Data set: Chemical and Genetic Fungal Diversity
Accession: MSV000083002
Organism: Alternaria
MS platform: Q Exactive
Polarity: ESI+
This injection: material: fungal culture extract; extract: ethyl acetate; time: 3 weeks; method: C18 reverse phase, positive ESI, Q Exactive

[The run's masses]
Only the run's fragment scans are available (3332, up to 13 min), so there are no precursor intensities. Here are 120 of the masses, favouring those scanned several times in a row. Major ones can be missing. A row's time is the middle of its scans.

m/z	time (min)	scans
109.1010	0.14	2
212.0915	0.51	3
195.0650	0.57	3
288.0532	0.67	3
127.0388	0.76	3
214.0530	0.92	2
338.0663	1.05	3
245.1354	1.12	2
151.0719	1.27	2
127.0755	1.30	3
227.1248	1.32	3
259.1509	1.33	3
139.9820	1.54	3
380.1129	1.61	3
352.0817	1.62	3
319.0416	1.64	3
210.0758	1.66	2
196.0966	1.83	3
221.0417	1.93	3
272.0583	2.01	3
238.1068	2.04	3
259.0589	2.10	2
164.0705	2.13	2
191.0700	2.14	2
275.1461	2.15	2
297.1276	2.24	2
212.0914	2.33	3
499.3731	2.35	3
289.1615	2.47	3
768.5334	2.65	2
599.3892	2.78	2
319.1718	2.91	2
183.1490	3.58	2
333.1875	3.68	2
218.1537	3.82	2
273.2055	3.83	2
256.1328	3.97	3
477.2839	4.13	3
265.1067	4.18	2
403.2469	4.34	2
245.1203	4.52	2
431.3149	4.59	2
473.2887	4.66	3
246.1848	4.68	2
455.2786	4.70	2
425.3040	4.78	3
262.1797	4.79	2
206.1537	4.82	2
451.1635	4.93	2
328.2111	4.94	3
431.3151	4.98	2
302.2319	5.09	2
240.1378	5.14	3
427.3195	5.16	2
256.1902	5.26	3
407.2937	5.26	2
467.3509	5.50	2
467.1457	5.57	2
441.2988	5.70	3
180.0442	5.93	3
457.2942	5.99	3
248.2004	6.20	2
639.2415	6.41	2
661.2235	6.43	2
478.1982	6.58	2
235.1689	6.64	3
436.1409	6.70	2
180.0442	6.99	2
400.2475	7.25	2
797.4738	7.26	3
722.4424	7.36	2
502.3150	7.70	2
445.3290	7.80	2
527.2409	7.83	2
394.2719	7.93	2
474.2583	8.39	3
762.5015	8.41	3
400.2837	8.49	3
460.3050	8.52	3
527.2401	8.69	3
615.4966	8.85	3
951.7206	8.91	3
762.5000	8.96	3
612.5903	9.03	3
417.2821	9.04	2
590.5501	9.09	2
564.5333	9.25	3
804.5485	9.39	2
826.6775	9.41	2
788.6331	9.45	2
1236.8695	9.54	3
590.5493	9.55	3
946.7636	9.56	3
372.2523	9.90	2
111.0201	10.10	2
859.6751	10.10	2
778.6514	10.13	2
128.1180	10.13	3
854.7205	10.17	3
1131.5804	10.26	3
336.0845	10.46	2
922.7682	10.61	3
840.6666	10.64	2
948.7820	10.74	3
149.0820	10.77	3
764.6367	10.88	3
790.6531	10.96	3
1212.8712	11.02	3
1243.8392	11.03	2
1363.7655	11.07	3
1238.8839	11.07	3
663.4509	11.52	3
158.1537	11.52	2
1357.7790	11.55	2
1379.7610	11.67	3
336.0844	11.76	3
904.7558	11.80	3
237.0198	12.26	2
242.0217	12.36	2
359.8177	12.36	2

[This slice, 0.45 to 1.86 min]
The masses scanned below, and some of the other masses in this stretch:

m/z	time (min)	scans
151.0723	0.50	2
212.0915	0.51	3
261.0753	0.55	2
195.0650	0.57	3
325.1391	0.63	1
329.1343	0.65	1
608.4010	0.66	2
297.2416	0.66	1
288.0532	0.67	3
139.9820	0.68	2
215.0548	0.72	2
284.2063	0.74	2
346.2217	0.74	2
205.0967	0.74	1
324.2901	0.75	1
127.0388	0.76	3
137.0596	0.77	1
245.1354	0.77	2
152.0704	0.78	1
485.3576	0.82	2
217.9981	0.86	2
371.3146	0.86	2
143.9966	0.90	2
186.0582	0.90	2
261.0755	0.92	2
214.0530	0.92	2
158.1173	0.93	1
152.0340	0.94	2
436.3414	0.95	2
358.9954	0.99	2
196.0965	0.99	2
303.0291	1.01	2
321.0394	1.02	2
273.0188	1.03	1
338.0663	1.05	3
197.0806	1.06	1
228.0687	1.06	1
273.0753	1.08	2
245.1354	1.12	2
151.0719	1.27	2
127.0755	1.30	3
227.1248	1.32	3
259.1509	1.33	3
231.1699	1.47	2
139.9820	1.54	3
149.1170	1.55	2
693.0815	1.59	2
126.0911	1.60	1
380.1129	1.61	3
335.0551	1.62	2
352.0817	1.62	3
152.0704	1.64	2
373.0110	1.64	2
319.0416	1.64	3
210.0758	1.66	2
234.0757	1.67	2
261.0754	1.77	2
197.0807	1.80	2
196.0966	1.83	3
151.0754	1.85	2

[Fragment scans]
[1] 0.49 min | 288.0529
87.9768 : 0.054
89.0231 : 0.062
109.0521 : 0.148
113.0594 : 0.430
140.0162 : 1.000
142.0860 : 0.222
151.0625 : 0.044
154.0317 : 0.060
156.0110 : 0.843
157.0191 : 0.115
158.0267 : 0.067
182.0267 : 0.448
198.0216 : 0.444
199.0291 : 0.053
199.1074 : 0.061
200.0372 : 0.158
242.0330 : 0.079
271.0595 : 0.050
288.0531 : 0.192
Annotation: C11H14NO6S+; most likely C11H13NO6S as [M+H]+. No structure assigned. (p = 0.97). Class: Benzene and substituted derivatives.
Peaks:
89.0231 C3H5O3+ (loss of C8H9NO3S)
109.0521 C6H7NO+•
113.0594 C6H9O2+ (loss of C5H5NO4S)
140.0162 C6H6NOS+ (loss of C5H8O5)
142.0860 C7H12NO2+ (loss of C4H2O4S)
154.0317 C7H8NOS+ (loss of C4H6O5)
156.0110 C6H6NO2S+ (loss of C5H8O4)
157.0191 C6H7NO2S+•
158.0267 C6H8NO2S+ (loss of C5H6O4)
182.0267 C8H8NO2S+ (loss of C3H6O4)
198.0216 C8H8NO3S+ (loss of C3H6O3)
200.0372 C8H10NO3S+ (loss of C3H4O3)
288.0531 C11H14NO6S+ precursor

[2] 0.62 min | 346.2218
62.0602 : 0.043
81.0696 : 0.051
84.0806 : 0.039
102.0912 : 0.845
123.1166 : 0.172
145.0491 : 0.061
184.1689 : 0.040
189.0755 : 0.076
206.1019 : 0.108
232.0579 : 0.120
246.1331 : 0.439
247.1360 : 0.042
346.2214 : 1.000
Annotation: C17H32NO6+; most likely C17H31NO6 as [M+H]+. No structure assigned. (p = 0.99).
Possible structures for C17H31NO6 [M+H]+ (probability):
0.16 CC1(C)CC(O)CC(C)(C)N1CCOC(=O)CCC(=O)OCCO (in silico)
0.03 COC(=O)CC(OCCN1C(C)(C)CC(O)CC1(C)C)C(=O)OC
0.81 other
Peaks:
62.0602 C2H8NO+
81.0696 C6H9+
84.0806 C5H10N+
102.0912 C5H12NO+
123.1166 C9H15+
145.0491 C6H9O4+
184.1689 C11H22NO+ (loss of C6H10O5)
189.0755 C8H13O5+ (loss of C9H19NO)
206.1019 C8H16NO5+ (loss of C9H16O)
246.1331 C11H20NO5+ (loss of C6H12O)
346.2214 C17H32NO6+ precursor

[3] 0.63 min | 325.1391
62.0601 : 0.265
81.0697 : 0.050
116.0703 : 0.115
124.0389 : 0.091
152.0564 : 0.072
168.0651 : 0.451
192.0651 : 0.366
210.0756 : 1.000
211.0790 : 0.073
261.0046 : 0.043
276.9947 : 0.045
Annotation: Low-mass fragments fit 168.0651 C8H10NO3+, 124.0389 C6H6NO2+, 116.0703 C5H10NO2+, 81.0697 C6H9+, 62.0601 C2H8NO+. Formula candidates: C15H21N2O6+, score 0.43. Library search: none.

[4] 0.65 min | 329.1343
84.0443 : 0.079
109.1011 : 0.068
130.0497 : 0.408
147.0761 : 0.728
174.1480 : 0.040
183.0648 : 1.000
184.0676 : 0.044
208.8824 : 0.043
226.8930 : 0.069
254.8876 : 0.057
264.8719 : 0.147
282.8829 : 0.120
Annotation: C14H21N2O7+; most likely C14H20N2O7 as [M+H]+. No structure assigned. (p = 0.72). Class: Carboxylic acids and derivatives.
Peaks:
84.0443 C4H6NO+
109.1011 C8H13+
130.0497 C5H8NO3+ (loss of C9H13NO4)
147.0761 C5H11N2O3+ (loss of C9H10O4)
183.0648 C9H11O4+ (loss of C5H10N2O3)

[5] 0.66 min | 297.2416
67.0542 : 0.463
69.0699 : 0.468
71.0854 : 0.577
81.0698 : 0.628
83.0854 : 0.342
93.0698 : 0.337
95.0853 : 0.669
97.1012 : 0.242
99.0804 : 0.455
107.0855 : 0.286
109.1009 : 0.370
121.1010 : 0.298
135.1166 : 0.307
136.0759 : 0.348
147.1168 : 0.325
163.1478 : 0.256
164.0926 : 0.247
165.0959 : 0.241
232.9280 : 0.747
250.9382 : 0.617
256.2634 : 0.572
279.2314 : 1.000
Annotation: The ion is C18H33O3+. (p = 1.00).
Peaks:
67.0542 C5H7+
69.0699 C5H9+
71.0854 C5H11+
81.0698 C6H9+
83.0854 C6H11+
93.0698 C7H9+
95.0853 C7H11+
97.1012 C7H13+
99.0804 C6H11O+ (loss of C12H22O2)
107.0855 C8H11+ (loss of C10H22O3)
109.1009 C8H13+ (loss of C10H20O3)
121.1010 C9H13+ (loss of C9H20O3)
135.1166 C10H15+ (loss of C8H18O3)
147.1168 C11H15+
163.1478 C12H19+ (loss of C6H14O3)
279.2314 C18H31O2+ (loss of H2O)

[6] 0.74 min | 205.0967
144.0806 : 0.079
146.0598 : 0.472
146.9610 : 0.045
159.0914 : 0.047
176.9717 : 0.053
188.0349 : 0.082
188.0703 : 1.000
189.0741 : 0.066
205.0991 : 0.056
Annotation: [M+H]+ of C11H12N2O2. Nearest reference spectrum Tryptophan, c1ccc2[nH]cc(CC(N)C(=O)O)c2c1; the fit is partial, so an isomer is as likely. The spectrum does not separate it from O=C(O)CNCc1c[nH]c2ccccc12. (Indoles and derivatives).
Peaks:
144.0806 C10H10N+ (loss of CH3NO2)
146.0598 C9H8NO+ (loss of C2H5NO)
159.0914 C10H11N2+ (loss of CH2O2)
188.0703 C11H10NO2+ (loss of NH3)
205.0991 C11H13N2O2+ precursor

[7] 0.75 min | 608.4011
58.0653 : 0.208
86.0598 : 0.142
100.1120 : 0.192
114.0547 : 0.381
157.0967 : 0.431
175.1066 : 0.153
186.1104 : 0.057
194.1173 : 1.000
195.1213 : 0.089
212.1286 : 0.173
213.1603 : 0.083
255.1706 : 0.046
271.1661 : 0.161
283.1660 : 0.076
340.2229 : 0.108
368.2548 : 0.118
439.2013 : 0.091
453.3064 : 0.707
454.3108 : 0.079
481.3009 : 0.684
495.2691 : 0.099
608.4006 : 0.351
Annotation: C31H54N5O7+; most likely C31H53N5O7 as [M+H]+. No structure assigned. (p = 1.00). Class: Peptidomimetics.
Possible structures for C31H53N5O7 [M+H]+ (probability):
0.07 CCC(C)C1NC(=O)C2CCCN2C(=O)C(C(C)CC)OC(=O)CCNC(=O)C(C)N(C)C(=O)C(C(C)CC)N(C)C1=O
0.06 CCC(C)C1N=C(O)C2CCCN2C(=O)C(CC(C)C)OC(=O)CCN=C(O)C(C)N(C)C(=O)C(C(C)CC)N(C)C1=O
0.87 other
Peaks:
58.0653 C3H8N+
86.0598 C4H8NO+
100.1120 C6H14N+
114.0547 C5H8NO2+
157.0967 C7H13N2O2+
175.1066 C7H15N2O3+
194.1173 C11H16NO2+
212.1286 C11H18NO3+
213.1603 C11H21N2O2+
255.1706 C13H23N2O3+
340.2229 C17H30N3O4+
453.3064 C23H41N4O5+ (loss of C8H13NO2)
481.3009 C24H41N4O6+ (loss of C7H13NO)
608.4006 C31H54N5O7+ precursor

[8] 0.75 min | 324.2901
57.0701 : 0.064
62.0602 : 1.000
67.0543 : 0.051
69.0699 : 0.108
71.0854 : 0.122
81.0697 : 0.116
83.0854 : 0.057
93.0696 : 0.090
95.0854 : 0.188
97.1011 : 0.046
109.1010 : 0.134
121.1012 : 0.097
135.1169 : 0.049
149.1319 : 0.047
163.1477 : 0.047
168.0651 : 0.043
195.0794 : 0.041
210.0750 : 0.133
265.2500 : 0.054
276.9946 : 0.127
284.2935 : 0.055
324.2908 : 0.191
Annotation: [M+H]+ of NAE 18:2, C20H37NO2 (rule-based lipid annotation). The chain is known only by its carbons and double bonds.
Peaks:
57.0701 C4H9+
62.0602 C2H8NO+
67.0543 C5H7+
69.0699 C5H9+
71.0854 C5H11+
81.0697 C6H9+
83.0854 C6H11+
93.0696 C7H9+
95.0854 C7H11+
97.1011 C7H13+
109.1010 C8H13+
121.1012 C9H13+
135.1169 C10H15+ (loss of C10H23NO2)
149.1319 C11H17+ (loss of C9H21NO2)
163.1477 C12H19+ (loss of C8H19NO2)
324.2908 C20H38NO2+ precursor

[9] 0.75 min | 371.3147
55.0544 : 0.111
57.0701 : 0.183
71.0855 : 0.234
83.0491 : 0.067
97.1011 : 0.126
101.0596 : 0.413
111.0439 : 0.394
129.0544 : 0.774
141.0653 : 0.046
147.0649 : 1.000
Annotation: Formula C22H42O4, ion [M+H]+. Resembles Di(2-ethylhexyl) adipate (CCCCC(CC)COC(=O)CCCCC(=O)OCC(CC)CCCC) but not peak for peak; possibly an isomer. Compound class: Fatty Acyls.
Peaks:
55.0544 C4H7+
57.0701 C4H9+
71.0855 C5H11+
101.0596 C5H9O2+
111.0439 C6H7O2+
129.0544 C6H9O3+
147.0649 C6H11O4+

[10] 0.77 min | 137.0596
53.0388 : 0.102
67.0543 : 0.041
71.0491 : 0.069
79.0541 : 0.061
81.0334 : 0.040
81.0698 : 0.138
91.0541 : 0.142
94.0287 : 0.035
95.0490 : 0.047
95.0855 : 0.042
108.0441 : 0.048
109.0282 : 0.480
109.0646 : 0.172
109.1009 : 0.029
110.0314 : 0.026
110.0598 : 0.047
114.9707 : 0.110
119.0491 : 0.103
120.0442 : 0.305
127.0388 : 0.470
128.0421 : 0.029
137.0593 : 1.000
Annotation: The ion is C8H9O2+. (p = 1.00).
Peaks:
53.0388 C4H5+ (loss of C4H4O2)
67.0543 C5H7+ (loss of C3H2O2)
71.0491 C4H7O+ (loss of C4H2O)
79.0541 C6H7+ (loss of C2H2O2)
81.0334 C5H5O+ (loss of C3H4O)
81.0698 C6H9+ (loss of C2O2)
91.0541 C7H7+ (loss of CH2O2)
95.0490 C6H7O+ (loss of C2H2O)
109.0282 C6H5O2+ (loss of C2H4)
109.0646 C7H9O+ (loss of CO)
119.0491 C8H7O+ (loss of H2O)
137.0593 C8H9O2+ precursor

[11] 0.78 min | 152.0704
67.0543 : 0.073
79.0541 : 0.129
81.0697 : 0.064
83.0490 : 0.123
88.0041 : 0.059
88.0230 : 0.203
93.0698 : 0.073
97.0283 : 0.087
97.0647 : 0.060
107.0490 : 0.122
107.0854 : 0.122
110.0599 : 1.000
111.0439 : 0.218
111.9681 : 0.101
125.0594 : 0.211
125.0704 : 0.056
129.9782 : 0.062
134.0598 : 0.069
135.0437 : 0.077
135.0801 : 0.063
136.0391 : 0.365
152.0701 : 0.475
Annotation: The ion is C8H10NO2+. (p = 1.00).
Peaks:
67.0543 C5H7+ (loss of C3H3NO2)
79.0541 C6H7+ (loss of C2H3NO2)
81.0697 C6H9+ (loss of C2HNO2)
83.0490 C5H7O+ (loss of C3H3NO)
93.0698 C7H9+ (loss of CHNO2)
97.0283 C5H5O2+ (loss of C3H5N)
97.0647 C6H9O+ (loss of C2HNO)
107.0490 C7H7O+ (loss of CH3NO)
110.0599 C6H8NO+ (loss of C2H2O)
111.0439 C6H7O2+ (loss of C2H3N)
125.0594 C7H9O2+ (loss of HCN)
134.0598 C8H8NO+ (loss of H2O)
135.0437 C8H7O2+ (loss of NH3)
136.0391 C7H6NO2+ (loss of CH4)
152.0701 C8H10NO2+ precursor

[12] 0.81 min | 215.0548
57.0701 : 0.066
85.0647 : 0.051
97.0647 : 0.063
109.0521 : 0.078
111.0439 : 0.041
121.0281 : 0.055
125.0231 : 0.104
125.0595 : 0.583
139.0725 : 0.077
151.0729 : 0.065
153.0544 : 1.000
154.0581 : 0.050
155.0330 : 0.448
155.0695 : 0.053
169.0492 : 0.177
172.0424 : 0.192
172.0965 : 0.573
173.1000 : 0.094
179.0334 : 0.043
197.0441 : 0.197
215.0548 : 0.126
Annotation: C9H11O6+; most likely C9H10O6 as [M+H]+. No structure assigned. (p = 1.00).
Possible structures for C9H10O6 [M+H]+ (probability):
0.09 COc1cc(C(O)CC(=O)O)oc(=O)c1 (in silico)
0.04 3-hydroxy-3-(5-methoxycarbonylfuran-2-yl)propanoic acid, COC(=O)c1ccc(C(O)CC(=O)O)o1
0.87 other
Peaks:
85.0647 C5H9O+ (loss of C4H2O5)
97.0647 C6H9O+ (loss of C3H2O5)
111.0439 C6H7O2+ (loss of C3H4O4)
121.0281 C7H5O2+ (loss of C2H6O4)
125.0231 C6H5O3+ (loss of C3H6O3)
125.0595 C7H9O2+ (loss of C2H2O4)
153.0544 C8H9O3+ (loss of CH2O3)
155.0330 C7H7O4+ (loss of C2H4O2)
169.0492 C8H9O4+ (loss of CH2O2)
179.0334 C9H7O4+ (loss of 2 H2O)
197.0441 C9H9O5+ (loss of H2O)
215.0548 C9H11O6+ precursor

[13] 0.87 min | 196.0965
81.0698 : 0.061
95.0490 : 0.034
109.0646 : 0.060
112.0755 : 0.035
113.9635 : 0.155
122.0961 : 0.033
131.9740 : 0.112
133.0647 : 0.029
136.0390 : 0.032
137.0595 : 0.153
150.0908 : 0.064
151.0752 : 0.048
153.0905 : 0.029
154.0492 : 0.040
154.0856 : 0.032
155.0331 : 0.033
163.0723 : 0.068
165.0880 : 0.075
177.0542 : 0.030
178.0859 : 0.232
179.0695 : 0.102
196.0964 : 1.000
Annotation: The ion is C10H14NO3+. (p = 0.99).
Peaks:
81.0698 C6H9+ (loss of C4H5NO3)
95.0490 C6H7O+ (loss of C4H7NO2)
109.0646 C7H9O+ (loss of C3H5NO2)
112.0755 C6H10NO+ (loss of C4H4O2)
122.0961 C8H12N+ (loss of C2H2O3)
133.0647 C9H9O+ (loss of CH5NO2)
136.0390 C7H6NO2+ (loss of C3H8O)
137.0595 C8H9O2+ (loss of C2H5NO)
150.0908 C9H12NO+ (loss of CH2O2)
151.0752 C9H11O2+ (loss of CH3NO)
153.0905 C9H13O2+ (loss of HNCO)
154.0492 C7H8NO3+ (loss of C3H6)
154.0856 C8H12NO2+ (loss of C2H2O)
178.0859 C10H12NO2+ (loss of H2O)
179.0695 C10H11O3+ (loss of NH3)
196.0964 C10H14NO3+ precursor

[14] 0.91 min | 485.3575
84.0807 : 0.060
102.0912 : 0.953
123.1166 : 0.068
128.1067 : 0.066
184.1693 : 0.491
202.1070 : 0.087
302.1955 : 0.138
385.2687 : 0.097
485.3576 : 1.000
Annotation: C26H49N2O6+; most likely C26H48N2O6 as [M+H]+. No structure assigned. (p = 0.98). Class: Piperidines.
Possible structures for C26H48N2O6 [M+H]+ (probability):
0.49 CC1(C)CC(OC(=O)CCC(=O)OC2CC(C)(C)N(CCO)C(C)(C)C2)CC(C)(C)N1CCO
0.05 CCON1C(C)(C)CC(OC(=O)CCC(=O)OC2CC(C)(C)N(OCC)C(C)(C)C2)CC1(C)C
0.46 other
Peaks:
84.0807 C5H10N+
102.0912 C5H12NO+
123.1166 C9H15+
128.1067 C7H14NO+
184.1693 C11H22NO+
202.1070 C9H16NO4+
302.1955 C15H28NO5+ (loss of C11H21NO)
385.2687 C20H37N2O5+ (loss of C6H12O)
485.3576 C26H49N2O6+ precursor

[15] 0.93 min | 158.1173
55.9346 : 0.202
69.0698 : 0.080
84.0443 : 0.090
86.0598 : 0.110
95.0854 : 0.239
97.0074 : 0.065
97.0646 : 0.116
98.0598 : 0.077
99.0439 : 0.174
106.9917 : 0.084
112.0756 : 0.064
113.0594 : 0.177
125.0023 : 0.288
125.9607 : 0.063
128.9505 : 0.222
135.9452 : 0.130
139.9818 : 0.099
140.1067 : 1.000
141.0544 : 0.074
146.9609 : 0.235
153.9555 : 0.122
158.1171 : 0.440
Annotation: The ion is C8H16NO2+. (p = 0.92).
Peaks:
69.0698 C5H9+ (loss of C3H7NO2)
84.0443 C4H6NO+ (loss of C4H10O)
86.0598 C4H8NO+ (loss of C4H8O)
95.0854 C7H11+ (loss of CH5NO2)
97.0646 C6H9O+ (loss of C2H7NO)
98.0598 C5H8NO+ (loss of C3H8O)
99.0439 C5H7O2+ (loss of C3H9N)
112.0756 C6H10NO+ (loss of C2H6O)
113.0594 C6H9O2+ (loss of C2H7N)
140.1067 C8H14NO+ (loss of H2O)
158.1171 C8H16NO2+ precursor

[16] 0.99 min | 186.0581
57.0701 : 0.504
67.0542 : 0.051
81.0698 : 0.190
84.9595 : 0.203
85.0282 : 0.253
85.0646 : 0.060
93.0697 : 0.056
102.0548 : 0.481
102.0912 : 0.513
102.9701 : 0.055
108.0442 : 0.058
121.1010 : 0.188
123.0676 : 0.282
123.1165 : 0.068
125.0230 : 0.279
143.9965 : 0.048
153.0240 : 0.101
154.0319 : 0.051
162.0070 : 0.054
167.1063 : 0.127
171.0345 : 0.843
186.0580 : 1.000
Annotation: C8H12NO2S+; most likely C8H11NO2S as [M+H]+. No structure assigned. (p = 0.85).
Peaks:
57.0701 C4H9+ (loss of C4H3NO2S)
67.0542 C5H7+ (loss of C3H5NO2S)
81.0698 C6H9+ (loss of C2H3NO2S)
85.0282 C4H5O2+ (loss of C4H7NS)
85.0646 C5H9O+ (loss of C3H3NOS)
93.0697 C7H9+ (loss of CH3NO2S)
102.0548 C4H8NO2+ (loss of C4H4S)
108.0442 C6H6NO+ (loss of C2H6OS)
123.0676 C7H9NO+•
153.0240 C7H7NOS+•
154.0319 C7H8NOS+ (loss of CH4O)
171.0345 C7H9NO2S+•
186.0580 C8H12NO2S+ precursor

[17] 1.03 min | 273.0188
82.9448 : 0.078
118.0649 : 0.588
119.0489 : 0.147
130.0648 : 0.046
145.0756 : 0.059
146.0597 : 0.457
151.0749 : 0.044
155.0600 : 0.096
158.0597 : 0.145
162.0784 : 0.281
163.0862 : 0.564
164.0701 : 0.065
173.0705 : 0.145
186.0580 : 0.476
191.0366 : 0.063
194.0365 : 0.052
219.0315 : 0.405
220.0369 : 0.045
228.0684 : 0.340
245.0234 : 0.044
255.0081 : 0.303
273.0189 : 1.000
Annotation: C11H11Cl2N2O2+; most likely C11H10Cl2N2O2 as [M+H]+. No structure assigned. (p = 0.77).
Peaks:
82.9448 CHCl2+ (loss of C10H10N2O2)
118.0649 C8H8N+ (loss of C3H3Cl2NO2)
119.0489 C8H7O+ (loss of C3H4Cl2N2O)
130.0648 C9H8N+ (loss of C2H3Cl2NO2)
145.0756 C9H9N2+ (loss of C2H2Cl2O2)
146.0597 C9H8NO+ (loss of C2H3Cl2NO)
151.0749 C9H11O2+ (loss of C2Cl2N2)
155.0600 C10H7N2+
158.0597 C10H8NO+ (loss of CH3Cl2NO)
162.0784 C9H10N2O+•
163.0862 C9H11N2O+ (loss of C2Cl2O)
164.0701 C9H10NO2+ (loss of C2HCl2N)
173.0705 C10H9N2O+ (loss of CH2Cl2O)
191.0366 C10H8ClN2+ (loss of CH3ClO2)
194.0365 C10H9ClNO+ (loss of CH2ClNO)
219.0315 C11H8ClN2O+
245.0234 C10H11Cl2N2O+ (loss of CO)
255.0081 C11H9Cl2N2O+ (loss of H2O)
273.0189 C11H11Cl2N2O2+ precursor

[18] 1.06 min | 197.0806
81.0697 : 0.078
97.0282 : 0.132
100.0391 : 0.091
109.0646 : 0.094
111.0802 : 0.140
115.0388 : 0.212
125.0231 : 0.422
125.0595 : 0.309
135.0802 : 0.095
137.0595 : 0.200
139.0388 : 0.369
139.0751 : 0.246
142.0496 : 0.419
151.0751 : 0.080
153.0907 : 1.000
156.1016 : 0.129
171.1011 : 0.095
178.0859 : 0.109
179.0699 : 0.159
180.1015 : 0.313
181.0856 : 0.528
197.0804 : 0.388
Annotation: The ion is C10H13O4+. (p = 0.99).
Peaks:
81.0697 C6H9+ (loss of C4H4O4)
97.0282 C5H5O2+ (loss of C5H8O2)
109.0646 C7H9O+ (loss of C3H4O3)
111.0802 C7H11O+ (loss of C3H2O3)
115.0388 C5H7O3+ (loss of C5H6O)
125.0231 C6H5O3+ (loss of C4H8O)
125.0595 C7H9O2+ (loss of C3H4O2)
135.0802 C9H11O+ (loss of CH2O3)
137.0595 C8H9O2+ (loss of C2H4O2)
139.0388 C7H7O3+ (loss of C3H6O)
139.0751 C8H11O2+ (loss of C2H2O2)
151.0751 C9H11O2+ (loss of CH2O2)
153.0907 C9H13O2+ (loss of CO2)
179.0699 C10H11O3+ (loss of H2O)
197.0804 C10H13O4+ precursor

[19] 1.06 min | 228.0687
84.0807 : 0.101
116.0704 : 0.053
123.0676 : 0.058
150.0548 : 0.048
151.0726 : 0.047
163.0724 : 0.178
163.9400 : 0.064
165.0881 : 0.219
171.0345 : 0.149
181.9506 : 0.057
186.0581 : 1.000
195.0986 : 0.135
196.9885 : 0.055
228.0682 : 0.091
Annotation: Precursor loses C2H2O to 186.0581. Low-mass fragments fit 116.0704 C5H10NO2+, 84.0807 C5H10N+. Formula candidates: C10H14NO3S+, score 0.27. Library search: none.

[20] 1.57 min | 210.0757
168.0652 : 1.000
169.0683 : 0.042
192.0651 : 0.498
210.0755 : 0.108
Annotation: C10H12NO4+; most likely C10H11NO4 as [M+H]+. No structure assigned. (p = 0.95).
Peaks:
168.0652 C8H10NO3+ (loss of C2H2O)
192.0651 C10H10NO3+ (loss of H2O)
210.0755 C10H12NO4+ precursor

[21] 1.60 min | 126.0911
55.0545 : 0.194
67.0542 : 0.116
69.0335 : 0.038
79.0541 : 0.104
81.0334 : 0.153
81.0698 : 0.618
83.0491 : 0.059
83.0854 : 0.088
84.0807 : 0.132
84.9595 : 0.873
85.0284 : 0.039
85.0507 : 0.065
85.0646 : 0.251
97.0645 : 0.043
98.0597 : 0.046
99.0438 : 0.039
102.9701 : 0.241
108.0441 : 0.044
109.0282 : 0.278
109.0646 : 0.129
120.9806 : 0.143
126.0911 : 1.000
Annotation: The ion is C7H12NO+. (p = 0.94).
Peaks:
55.0545 C4H7+ (loss of C3H5NO)
67.0542 C5H7+ (loss of C2H5NO)
69.0335 C4H5O+ (loss of C3H7N)
79.0541 C6H7+ (loss of CH5NO)
81.0334 C5H5O+ (loss of C2H7N)
81.0698 C6H9+ (loss of CH3NO)
83.0491 C5H7O+ (loss of C2H5N)
83.0854 C6H11+ (loss of HNCO)
84.0807 C5H10N+ (loss of C2H2O)
85.0646 C5H9O+ (loss of C2H3N)
97.0645 C6H9O+ (loss of CH3N)
98.0597 C5H8NO+ (loss of C2H4)
109.0646 C7H9O+ (loss of NH3)
126.0911 C7H12NO+ precursor

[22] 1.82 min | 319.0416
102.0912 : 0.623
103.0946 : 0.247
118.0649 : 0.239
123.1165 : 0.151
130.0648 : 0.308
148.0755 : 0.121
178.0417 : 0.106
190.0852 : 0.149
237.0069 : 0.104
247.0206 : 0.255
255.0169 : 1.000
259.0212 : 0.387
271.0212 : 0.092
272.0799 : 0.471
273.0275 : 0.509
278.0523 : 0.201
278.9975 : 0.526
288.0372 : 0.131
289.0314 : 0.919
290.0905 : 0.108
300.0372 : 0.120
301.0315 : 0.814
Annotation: Tentative composition C13H12NaO8+. This scan alone may not settle the call. Much of the strong signal is not assigned to this ion.

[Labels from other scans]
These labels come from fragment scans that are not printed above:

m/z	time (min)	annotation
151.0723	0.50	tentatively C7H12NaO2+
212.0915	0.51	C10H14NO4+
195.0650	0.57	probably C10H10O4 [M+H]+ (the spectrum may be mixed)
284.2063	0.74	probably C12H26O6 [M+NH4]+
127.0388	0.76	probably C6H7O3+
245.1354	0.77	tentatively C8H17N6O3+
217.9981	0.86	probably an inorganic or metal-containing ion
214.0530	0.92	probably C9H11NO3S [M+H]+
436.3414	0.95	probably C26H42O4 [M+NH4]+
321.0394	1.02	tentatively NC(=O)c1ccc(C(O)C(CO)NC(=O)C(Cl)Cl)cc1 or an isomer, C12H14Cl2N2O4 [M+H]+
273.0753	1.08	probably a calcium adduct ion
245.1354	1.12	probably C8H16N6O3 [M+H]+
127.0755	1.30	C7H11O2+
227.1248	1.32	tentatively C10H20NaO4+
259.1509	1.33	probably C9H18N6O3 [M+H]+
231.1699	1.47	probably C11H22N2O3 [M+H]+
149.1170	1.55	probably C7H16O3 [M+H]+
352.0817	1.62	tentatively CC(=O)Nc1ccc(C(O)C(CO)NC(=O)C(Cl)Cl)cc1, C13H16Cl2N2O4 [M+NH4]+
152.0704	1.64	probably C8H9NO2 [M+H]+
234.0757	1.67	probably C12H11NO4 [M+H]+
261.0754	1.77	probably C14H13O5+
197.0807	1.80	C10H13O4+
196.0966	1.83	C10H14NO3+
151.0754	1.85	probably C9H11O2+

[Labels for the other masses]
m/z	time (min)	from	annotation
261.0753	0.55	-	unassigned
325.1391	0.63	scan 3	unassigned
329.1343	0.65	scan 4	probably C14H20N2O7 [M+H]+
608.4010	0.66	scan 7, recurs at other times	probably C31H53N5O7 [M+H]+ (perhaps background, or a peak's tail)
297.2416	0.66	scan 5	C18H33O3+
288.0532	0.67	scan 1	probably C11H13NO6S [M+H]+
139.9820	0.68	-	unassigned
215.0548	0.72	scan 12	probably C9H10O6 [M+H]+
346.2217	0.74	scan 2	probably C17H31NO6 [M+H]+
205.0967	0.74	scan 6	tentatively Tryptophan or an isomer, C11H12N2O2 [M+H]+
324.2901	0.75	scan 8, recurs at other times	NAE 18:2, C20H37NO2 [M+H]+ (perhaps background, or a peak's tail)
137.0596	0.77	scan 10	C8H9O2+
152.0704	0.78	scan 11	C8H10NO2+
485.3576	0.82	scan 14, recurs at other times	probably C26H48N2O6 [M+H]+ (perhaps background, or a peak's tail)
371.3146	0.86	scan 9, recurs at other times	tentatively Di(2-ethylhexyl) adipate or an isomer, C22H42O4 [M+H]+, usually a lab contaminant (perhaps background, or a peak's tail)
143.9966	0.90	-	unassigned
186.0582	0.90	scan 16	probably C8H11NO2S [M+H]+
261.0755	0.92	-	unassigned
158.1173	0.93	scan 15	C8H16NO2+
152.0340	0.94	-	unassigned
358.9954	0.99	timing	probably [M+K]+ of the molecule that gives 321.0394 (tentatively NC(=O)c1ccc(C(O)C(CO)NC(=O)C(Cl)Cl)cc1 or an isomer)
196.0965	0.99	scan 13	C10H14NO3+
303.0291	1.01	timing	probably [M+H-H2O]+ of the molecule that gives 321.0394 (tentatively NC(=O)c1ccc(C(O)C(CO)NC(=O)C(Cl)Cl)cc1 or an isomer)
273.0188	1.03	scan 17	probably C11H10Cl2N2O2 [M+H]+
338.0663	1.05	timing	probably [M+NH4]+ of the molecule that gives 321.0394 (tentatively NC(=O)c1ccc(C(O)C(CO)NC(=O)C(Cl)Cl)cc1 or an isomer)
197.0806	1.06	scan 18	C10H13O4+
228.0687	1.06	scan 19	unassigned
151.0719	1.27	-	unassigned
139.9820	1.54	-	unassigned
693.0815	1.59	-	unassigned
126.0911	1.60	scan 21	C7H12NO+
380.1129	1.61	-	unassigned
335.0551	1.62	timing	probably [M+H]+ of the molecule that gives 352.0817 (tentatively CC(=O)Nc1ccc(C(O)C(CO)NC(=O)C(Cl)Cl)cc1)
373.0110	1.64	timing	probably [M+K]+ of the molecule that gives 352.0817 (tentatively CC(=O)Nc1ccc(C(O)C(CO)NC(=O)C(Cl)Cl)cc1)
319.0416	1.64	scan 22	tentatively C13H12NaO8+ (the spectrum may be mixed)
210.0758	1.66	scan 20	probably C10H11NO4 [M+H]+

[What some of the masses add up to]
- At 1.02 min, 4 masses probably come from one molecule, tentatively NC(=O)c1ccc(C(O)C(CO)NC(=O)C(Cl)Cl)cc1 or an isomer (C12H14Cl2N2O4): 321.0394 [M+H]+, 338.0663 [M+NH4]+, 358.9954 [M+K]+ and 303.0291 [M+H-H2O]+.
- At 1.62 min, 3 masses probably come from one molecule, tentatively CC(=O)Nc1ccc(C(O)C(CO)NC(=O)C(Cl)Cl)cc1 (C13H16Cl2N2O4): 352.0817 [M+NH4]+, 335.0551 [M+H]+ and 373.0110 [M+K]+.